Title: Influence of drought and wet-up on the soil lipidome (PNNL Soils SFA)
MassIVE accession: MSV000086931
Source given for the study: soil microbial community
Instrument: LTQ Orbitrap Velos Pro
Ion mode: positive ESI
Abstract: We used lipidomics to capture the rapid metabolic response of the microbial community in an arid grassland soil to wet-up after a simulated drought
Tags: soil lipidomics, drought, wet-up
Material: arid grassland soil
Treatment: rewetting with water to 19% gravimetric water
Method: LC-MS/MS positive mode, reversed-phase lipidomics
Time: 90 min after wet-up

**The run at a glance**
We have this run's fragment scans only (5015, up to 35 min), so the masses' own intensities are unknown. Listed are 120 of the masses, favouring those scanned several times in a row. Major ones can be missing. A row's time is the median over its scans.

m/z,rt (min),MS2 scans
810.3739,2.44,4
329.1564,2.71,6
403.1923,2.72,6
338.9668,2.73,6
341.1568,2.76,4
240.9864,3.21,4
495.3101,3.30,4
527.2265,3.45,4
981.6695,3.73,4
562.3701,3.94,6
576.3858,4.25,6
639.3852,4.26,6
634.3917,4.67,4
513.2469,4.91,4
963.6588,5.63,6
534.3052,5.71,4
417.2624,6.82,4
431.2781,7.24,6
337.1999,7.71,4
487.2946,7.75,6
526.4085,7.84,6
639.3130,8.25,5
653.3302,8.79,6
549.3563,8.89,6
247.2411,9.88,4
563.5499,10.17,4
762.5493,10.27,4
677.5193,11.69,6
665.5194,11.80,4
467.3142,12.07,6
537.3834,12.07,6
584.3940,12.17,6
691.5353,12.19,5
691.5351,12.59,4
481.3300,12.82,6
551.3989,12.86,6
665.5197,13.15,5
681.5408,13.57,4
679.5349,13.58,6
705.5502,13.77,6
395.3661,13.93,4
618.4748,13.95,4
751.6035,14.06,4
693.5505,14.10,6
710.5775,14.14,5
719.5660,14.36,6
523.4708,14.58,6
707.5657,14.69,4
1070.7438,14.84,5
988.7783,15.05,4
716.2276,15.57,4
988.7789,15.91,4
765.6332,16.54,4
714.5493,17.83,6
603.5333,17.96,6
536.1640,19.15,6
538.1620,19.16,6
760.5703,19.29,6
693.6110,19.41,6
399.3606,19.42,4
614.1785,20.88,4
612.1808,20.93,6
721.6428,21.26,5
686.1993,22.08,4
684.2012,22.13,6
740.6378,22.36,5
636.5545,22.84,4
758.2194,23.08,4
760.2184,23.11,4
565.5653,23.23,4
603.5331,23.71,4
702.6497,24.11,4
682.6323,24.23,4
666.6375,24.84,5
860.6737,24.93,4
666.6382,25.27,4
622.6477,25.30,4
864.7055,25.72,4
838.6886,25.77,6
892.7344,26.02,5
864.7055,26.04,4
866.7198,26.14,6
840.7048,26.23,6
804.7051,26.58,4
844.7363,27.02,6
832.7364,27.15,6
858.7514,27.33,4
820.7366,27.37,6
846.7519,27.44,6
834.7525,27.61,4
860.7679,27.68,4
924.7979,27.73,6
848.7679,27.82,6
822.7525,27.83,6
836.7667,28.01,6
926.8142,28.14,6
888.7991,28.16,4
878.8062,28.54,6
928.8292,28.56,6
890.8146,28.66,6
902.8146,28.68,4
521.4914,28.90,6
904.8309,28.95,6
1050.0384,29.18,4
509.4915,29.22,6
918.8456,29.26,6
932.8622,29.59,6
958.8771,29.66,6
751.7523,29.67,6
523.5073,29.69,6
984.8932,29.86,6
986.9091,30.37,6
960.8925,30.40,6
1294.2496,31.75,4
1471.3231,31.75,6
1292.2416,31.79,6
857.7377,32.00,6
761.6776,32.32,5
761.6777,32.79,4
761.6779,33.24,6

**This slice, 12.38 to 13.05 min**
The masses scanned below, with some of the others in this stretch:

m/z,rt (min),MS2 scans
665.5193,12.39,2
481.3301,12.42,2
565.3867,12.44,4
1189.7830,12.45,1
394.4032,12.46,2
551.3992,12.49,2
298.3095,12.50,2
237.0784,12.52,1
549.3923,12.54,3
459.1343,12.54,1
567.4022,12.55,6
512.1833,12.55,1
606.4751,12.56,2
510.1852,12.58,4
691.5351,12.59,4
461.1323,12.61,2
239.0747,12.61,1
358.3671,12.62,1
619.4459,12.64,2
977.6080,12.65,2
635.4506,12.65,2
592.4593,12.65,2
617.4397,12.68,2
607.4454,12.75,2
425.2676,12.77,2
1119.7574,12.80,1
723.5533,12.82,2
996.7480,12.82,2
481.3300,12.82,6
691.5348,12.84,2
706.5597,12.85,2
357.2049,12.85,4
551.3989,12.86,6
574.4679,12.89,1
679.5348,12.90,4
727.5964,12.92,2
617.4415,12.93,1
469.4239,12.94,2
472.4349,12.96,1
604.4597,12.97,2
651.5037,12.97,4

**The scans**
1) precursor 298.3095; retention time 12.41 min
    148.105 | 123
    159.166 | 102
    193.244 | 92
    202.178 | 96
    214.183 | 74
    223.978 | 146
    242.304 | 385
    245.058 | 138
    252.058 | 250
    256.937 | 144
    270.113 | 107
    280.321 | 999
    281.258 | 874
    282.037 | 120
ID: Ion formula probably C19H40NO+.

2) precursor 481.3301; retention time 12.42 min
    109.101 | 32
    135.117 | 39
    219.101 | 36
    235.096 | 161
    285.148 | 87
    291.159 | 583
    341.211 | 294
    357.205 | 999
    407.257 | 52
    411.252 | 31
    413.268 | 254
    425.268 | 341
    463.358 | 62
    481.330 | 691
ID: Ion formula probably C31H45O4+.
Peaks: 235.096: C13H15O4+ | 285.148: C18H21O3+ | 291.159: C17H23O4+ | 341.211: C22H29O3+ | 357.205: C22H29O4+ | 407.257: C27H35O3+ (loss of C4H10O) | 413.268: C26H37O4+ (loss of C5H8) | 425.268: C27H37O4+ (loss of C4H8) | 481.330: precursor

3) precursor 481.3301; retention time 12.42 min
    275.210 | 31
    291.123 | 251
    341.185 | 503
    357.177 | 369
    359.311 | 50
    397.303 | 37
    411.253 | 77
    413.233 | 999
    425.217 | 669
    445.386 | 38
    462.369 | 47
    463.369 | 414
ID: Ion formula probably C31H45O4+. This scan alone may not settle the call. Some main peaks are unassigned, so the spectrum may be mixed.

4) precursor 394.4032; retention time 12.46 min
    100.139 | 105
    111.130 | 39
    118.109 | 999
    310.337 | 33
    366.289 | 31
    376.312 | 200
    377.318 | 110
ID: Ion formula probably C26H52NO+. This scan alone may not settle the call. Some main peaks are unassigned, so the spectrum may be mixed.

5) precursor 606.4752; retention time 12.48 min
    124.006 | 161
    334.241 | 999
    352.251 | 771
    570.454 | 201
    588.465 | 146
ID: Likely formula C33H67NO6S ([M+H]+, ion C33H68NO6S+).
Possible structures for C33H67NO6S [M+H]+ (probability): CC(C)CCCCCCCCCCCC(O)C(=O)NC(CS(=O)(=O)O)C(O)CCCCCCCCCCCC(C)C (in silico): 0.07 | CCCCCCCCCCCCCCC(O)C(=O)NC(CS(=O)(=O)O)C(O)CCCCCCCCCCCCCC: 0.04 | something else: 0.89
Peaks: 124.006: C2H6NO3S+ | 334.241: C17H36NO3S+ | 352.251: C17H38NO4S+ | 570.454: C33H64NO4S+ (loss of 2 H2O) | 588.465: C33H66NO5S+ (loss of H2O)

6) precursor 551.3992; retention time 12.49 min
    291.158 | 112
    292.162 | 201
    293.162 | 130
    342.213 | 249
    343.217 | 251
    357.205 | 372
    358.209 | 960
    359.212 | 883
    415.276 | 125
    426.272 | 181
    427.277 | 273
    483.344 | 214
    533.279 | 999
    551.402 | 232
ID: Ion formula probably C36H53O4+. What was isolated is the M+2 isotope of that ion.

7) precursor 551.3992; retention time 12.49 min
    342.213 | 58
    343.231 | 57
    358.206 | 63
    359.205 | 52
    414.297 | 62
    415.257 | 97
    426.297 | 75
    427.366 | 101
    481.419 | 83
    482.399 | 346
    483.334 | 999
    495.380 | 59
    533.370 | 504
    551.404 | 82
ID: Ion formula probably C36H53O4+. What was isolated is the M+2 isotope of that ion.

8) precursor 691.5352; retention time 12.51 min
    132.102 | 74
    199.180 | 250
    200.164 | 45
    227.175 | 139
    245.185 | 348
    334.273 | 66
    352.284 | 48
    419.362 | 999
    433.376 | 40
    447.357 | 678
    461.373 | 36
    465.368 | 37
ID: Ion formula probably C39H71N4O6+.
Peaks: 132.102: C6H14NO2+ | 199.180: C11H23N2O+ | 200.164: C11H22NO2+ | 227.175: C12H23N2O2+ | 245.185: C12H25N2O3+ | 334.273: C21H36NO2+ | 352.284: C21H38NO3+ | 419.362: C26H47N2O2+ | 433.376: C27H49N2O2+ | 447.357: C27H47N2O3+

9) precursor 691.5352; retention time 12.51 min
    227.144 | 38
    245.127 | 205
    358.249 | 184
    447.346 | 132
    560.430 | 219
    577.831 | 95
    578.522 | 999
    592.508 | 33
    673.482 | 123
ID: Likely inorganic or metal-containing ion. This scan alone may not settle the call.

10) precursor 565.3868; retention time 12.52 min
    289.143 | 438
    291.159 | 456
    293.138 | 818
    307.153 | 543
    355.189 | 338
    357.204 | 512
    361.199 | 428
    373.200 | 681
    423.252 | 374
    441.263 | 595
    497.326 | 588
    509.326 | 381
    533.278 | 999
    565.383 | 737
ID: Neutral losses: C4H8 to 509.326, C5H8 to 497.326. No confident formula. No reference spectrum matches.

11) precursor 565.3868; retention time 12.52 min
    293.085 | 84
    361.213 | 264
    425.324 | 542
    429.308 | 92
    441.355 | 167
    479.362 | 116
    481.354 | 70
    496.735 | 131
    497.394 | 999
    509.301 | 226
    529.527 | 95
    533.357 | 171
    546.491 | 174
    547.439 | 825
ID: Ion formula probably C36H53O5+. This scan alone may not settle the call.

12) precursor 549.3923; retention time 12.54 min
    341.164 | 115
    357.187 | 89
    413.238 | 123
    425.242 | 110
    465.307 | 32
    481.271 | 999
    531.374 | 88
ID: Ion formula probably C36H53O4+. This scan alone may not settle the call. Some main peaks are unassigned, so the spectrum may be mixed.

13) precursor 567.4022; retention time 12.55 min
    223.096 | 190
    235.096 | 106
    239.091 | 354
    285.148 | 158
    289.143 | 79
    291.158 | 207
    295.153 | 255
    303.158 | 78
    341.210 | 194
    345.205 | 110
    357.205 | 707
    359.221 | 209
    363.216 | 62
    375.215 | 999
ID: Likely formula C36H54O5 ([M+H]+, ion C36H55O5+).
Possible structures for C36H54O5 [M+H]+ (probability): CCC(C)C(=O)C12C(=O)C3(CC=C(C)CCC=C(C)C)CC(CC(C(C)(C)O)C(CC=C(C)C)(C3=O)C1=O)C2(C)C: 0.06 | CCC(C)C(=O)C1C(=O)C2(CC=C(C)C)OC(=O)C(CC=C(C)CCC=C(C)C)(CC(CC=C(C)C)C1(C)C)C2=O: 0.04 | something else: 0.90
Peaks: 223.096: C12H15O4+ | 235.096: C13H15O4+ | 239.091: C12H15O5+ | 285.148: C18H21O3+ | 289.143: C17H21O4+ | 291.158: C17H23O4+ | 295.153: C16H23O5+ | 303.158: C18H23O4+ | 341.210: C22H29O3+ | 345.205: C21H29O4+ | 357.205: C22H29O4+ | 359.221: C22H31O4+ | 363.216: C21H31O5+ | 375.215: C22H31O5+

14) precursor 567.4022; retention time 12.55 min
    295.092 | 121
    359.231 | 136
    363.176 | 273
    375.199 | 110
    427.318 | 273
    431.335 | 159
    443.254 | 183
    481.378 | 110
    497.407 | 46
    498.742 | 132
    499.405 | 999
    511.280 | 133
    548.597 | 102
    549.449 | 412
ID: Ion formula probably C36H55O5+. This scan alone may not settle the call. Some main peaks are unassigned, so the spectrum may be mixed.

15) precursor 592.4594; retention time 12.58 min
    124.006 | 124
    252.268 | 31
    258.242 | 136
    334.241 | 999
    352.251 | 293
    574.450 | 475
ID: [M+H]+ of C32H65NO6S; a weak lead is CC(C)CCCCCCCCCCCC(O)C(CS(=O)(=O)O)NC(=O)C(O)CCCCCCCCCCC(C)C or something close to it.
Possible structures for C32H65NO6S [M+H]+ (probability): CC(C)CCCCCCCCCCCC(O)C(CS(=O)(=O)O)NC(=O)C(O)CCCCCCCCCCC(C)C: 0.40 | CCCCCCCCCCCCCCC(O)C(CS(=O)(=O)O)NC(=O)C(O)CCCCCCCCCCCCC: 0.10 | something else: 0.50
Peaks: 124.006: C2H6NO3S+ | 258.242: C15H32NO2+ | 334.241: C17H36NO3S+ | 352.251: C17H38NO4S+ | 574.450: C32H64NO5S+ (loss of H2O)

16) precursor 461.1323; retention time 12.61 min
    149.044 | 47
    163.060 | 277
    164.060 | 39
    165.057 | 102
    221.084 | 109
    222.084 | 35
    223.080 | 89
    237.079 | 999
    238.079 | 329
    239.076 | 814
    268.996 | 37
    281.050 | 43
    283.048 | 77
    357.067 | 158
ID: Candidate ion formulas, none certain: C17H25N4O9S+ 0.11. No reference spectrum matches.

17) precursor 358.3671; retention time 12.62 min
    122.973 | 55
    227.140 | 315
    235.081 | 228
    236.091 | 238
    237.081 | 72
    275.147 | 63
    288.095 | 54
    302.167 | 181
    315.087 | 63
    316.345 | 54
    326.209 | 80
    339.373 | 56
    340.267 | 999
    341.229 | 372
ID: Ion formula probably C22H48NO2+.

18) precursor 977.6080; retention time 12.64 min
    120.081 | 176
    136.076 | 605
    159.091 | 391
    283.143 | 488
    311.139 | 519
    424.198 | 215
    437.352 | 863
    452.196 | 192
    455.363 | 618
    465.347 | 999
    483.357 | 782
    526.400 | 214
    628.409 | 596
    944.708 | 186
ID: Low-mass fragments fit 159.091 C10H11N2+, 136.076 C8H10NO+, 120.081 C8H10N+. Often a marker: 159.091 (tryptophan immonium), 136.076 (tyrosine immonium), 120.081 (phenylalanine immonium); isomers are possible. No confident formula. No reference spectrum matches.

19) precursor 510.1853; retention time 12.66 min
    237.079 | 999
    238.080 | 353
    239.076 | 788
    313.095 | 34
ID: Candidate ion formulas, none certain: C26H28N3O8+ 0.19. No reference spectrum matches.

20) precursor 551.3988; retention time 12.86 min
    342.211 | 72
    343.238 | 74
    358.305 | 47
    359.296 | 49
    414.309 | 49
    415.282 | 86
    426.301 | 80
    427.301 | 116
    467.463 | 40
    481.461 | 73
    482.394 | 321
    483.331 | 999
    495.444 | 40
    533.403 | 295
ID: Ion formula probably C36H53O4+. What was isolated is the M+2 isotope of that ion.

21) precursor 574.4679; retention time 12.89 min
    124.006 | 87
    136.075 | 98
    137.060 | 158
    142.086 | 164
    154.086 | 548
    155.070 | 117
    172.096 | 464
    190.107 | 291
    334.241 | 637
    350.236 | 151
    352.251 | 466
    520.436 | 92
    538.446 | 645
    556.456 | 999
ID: Ion formula probably C32H64NO7+.
Peaks: 136.075: C8H10NO+ | 137.060: C8H9O2+ | 142.086: C7H12NO2+ | 154.086: C8H12NO2+ | 155.070: C8H11O3+ | 172.096: C8H14NO3+ | 190.107: C8H16NO4+ | 520.436: C32H58NO4+ (loss of 3 H2O) | 538.446: C32H60NO5+ (loss of 2 H2O) | 556.456: C32H62NO6+ (loss of H2O)

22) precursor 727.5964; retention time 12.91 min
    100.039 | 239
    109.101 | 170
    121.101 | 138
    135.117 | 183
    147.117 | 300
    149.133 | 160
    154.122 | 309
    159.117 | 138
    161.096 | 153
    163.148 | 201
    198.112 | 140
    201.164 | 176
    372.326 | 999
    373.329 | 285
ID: Low-mass fragments fit 163.148 C12H19+, 159.117 C12H15+, 154.122 C9H16NO+, 149.133 C11H17+, 147.117 C11H15+, 135.117 C10H15+, 121.101 C9H13+, 109.101 C8H13+, 100.039 C4H6NO2+. Candidate ion formulas, none certain: C45H79N2O5+ 0.36. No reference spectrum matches.

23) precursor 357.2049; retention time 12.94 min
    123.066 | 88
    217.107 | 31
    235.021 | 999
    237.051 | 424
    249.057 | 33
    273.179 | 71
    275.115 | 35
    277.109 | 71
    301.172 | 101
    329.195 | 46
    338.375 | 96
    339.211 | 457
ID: The ion is C22H29O4+. This scan alone may not settle the call. Some main peaks are unassigned, so the spectrum may be mixed.

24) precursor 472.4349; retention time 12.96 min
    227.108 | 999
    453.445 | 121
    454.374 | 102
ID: The ion is C28H58NO4+. This scan alone may not settle the call.

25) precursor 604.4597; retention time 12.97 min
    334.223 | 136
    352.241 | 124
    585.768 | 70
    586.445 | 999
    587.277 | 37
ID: The ion is C33H66NO6S+. This scan alone may not settle the call.

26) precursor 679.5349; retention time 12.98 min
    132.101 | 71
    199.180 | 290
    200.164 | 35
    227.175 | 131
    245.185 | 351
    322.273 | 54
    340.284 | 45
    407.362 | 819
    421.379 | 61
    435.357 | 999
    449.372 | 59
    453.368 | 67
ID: Ion formula probably C38H71N4O6+.
Peaks: 132.101: C6H14NO2+ | 199.180: C11H23N2O+ | 227.175: C12H23N2O2+ | 245.185: C12H25N2O3+ | 322.273: C20H36NO2+ | 340.284: C20H38NO3+ | 407.362: C25H47N2O2+ | 421.379: C26H49N2O2+ | 435.357: C26H47N2O3+ | 449.372: C27H49N2O3+ | 453.368: C26H49N2O4+

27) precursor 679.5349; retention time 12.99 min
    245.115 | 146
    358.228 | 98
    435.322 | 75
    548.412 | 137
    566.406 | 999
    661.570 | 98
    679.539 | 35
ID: Candidate ion formulas, none certain: C36H76N2O7P+ 0.20. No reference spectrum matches.

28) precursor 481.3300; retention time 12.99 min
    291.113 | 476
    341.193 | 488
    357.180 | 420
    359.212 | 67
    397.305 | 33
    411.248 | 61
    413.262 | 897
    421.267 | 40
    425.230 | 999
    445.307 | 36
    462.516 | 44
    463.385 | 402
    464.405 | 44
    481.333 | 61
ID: Ion formula probably C31H45O4+. This scan alone may not settle the call. Some main peaks are unassigned, so the spectrum may be mixed.

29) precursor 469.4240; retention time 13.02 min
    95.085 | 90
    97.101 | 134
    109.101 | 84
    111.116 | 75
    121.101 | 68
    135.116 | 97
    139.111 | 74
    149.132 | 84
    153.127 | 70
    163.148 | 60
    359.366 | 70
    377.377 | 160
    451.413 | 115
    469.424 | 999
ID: Tentatively the lipid MG 26:1 (C29H56O4, [M+H]+).
Peaks: 95.085: C7H11+ | 97.101: C7H13+ | 109.101: C8H13+ | 111.116: C8H15+ | 121.101: C9H13+ | 135.116: C10H15+ | 139.111: C9H15O+ | 149.132: C11H17+ | 153.127: C10H17O+ | 163.148: C12H19+ | 359.366: C26H47+ | 377.377: C26H49O+ (loss of C3H8O3) | 451.413: C29H55O3+ (loss of H2O) | 469.424: precursor

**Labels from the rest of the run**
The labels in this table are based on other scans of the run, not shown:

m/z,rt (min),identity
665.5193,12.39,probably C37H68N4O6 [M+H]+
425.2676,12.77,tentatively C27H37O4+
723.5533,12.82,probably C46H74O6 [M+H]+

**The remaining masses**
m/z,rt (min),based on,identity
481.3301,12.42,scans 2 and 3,tentatively C31H45O4+
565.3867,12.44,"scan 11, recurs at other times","tentatively C36H53O5+ (perhaps background, or a peak's tail)"
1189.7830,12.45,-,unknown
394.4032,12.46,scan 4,tentatively C26H52NO+ (the spectrum may be mixed)
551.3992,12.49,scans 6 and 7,perhaps an isotope peak of C36H53O4+
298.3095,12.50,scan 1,tentatively C19H40NO+
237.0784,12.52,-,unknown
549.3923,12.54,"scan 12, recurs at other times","tentatively C36H53O4+ (the spectrum may be mixed) (perhaps background, or a peak's tail)"
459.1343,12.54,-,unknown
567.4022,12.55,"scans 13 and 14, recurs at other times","probably C36H54O5 [M+H]+ (perhaps background, or a peak's tail)"
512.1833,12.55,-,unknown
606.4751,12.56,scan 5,probably C33H67NO6S [M+H]+
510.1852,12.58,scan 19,unknown
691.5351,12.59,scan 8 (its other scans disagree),tentatively C39H71N4O6+
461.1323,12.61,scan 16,unknown
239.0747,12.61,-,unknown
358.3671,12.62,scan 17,tentatively C22H48NO2+
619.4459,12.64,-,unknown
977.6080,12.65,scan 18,unknown
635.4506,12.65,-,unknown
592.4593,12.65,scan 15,"tentatively CC(C)CCCCCCCCCCCC(O)C(CS(=O)(=O)O)NC(=O)C(O)CCCCCCCCCCC(C)C or an isomer, C32H65NO6S [M+H]+"
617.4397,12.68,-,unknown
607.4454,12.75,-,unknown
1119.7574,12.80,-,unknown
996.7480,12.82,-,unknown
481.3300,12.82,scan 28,tentatively C31H45O4+ (the spectrum may be mixed)
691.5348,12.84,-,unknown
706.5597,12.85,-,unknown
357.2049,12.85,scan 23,probably C22H29O4+ (the spectrum may be mixed)
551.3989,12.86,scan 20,perhaps an isotope peak of C36H53O4+
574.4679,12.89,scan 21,tentatively C32H64NO7+
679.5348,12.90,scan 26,tentatively C38H71N4O6+
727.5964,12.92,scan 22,unknown
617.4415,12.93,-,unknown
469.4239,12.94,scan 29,"tentatively MG 26:1, C29H56O4 [M+H]+"
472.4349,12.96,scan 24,probably C28H58NO4+
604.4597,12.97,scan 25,probably C33H66NO6S+
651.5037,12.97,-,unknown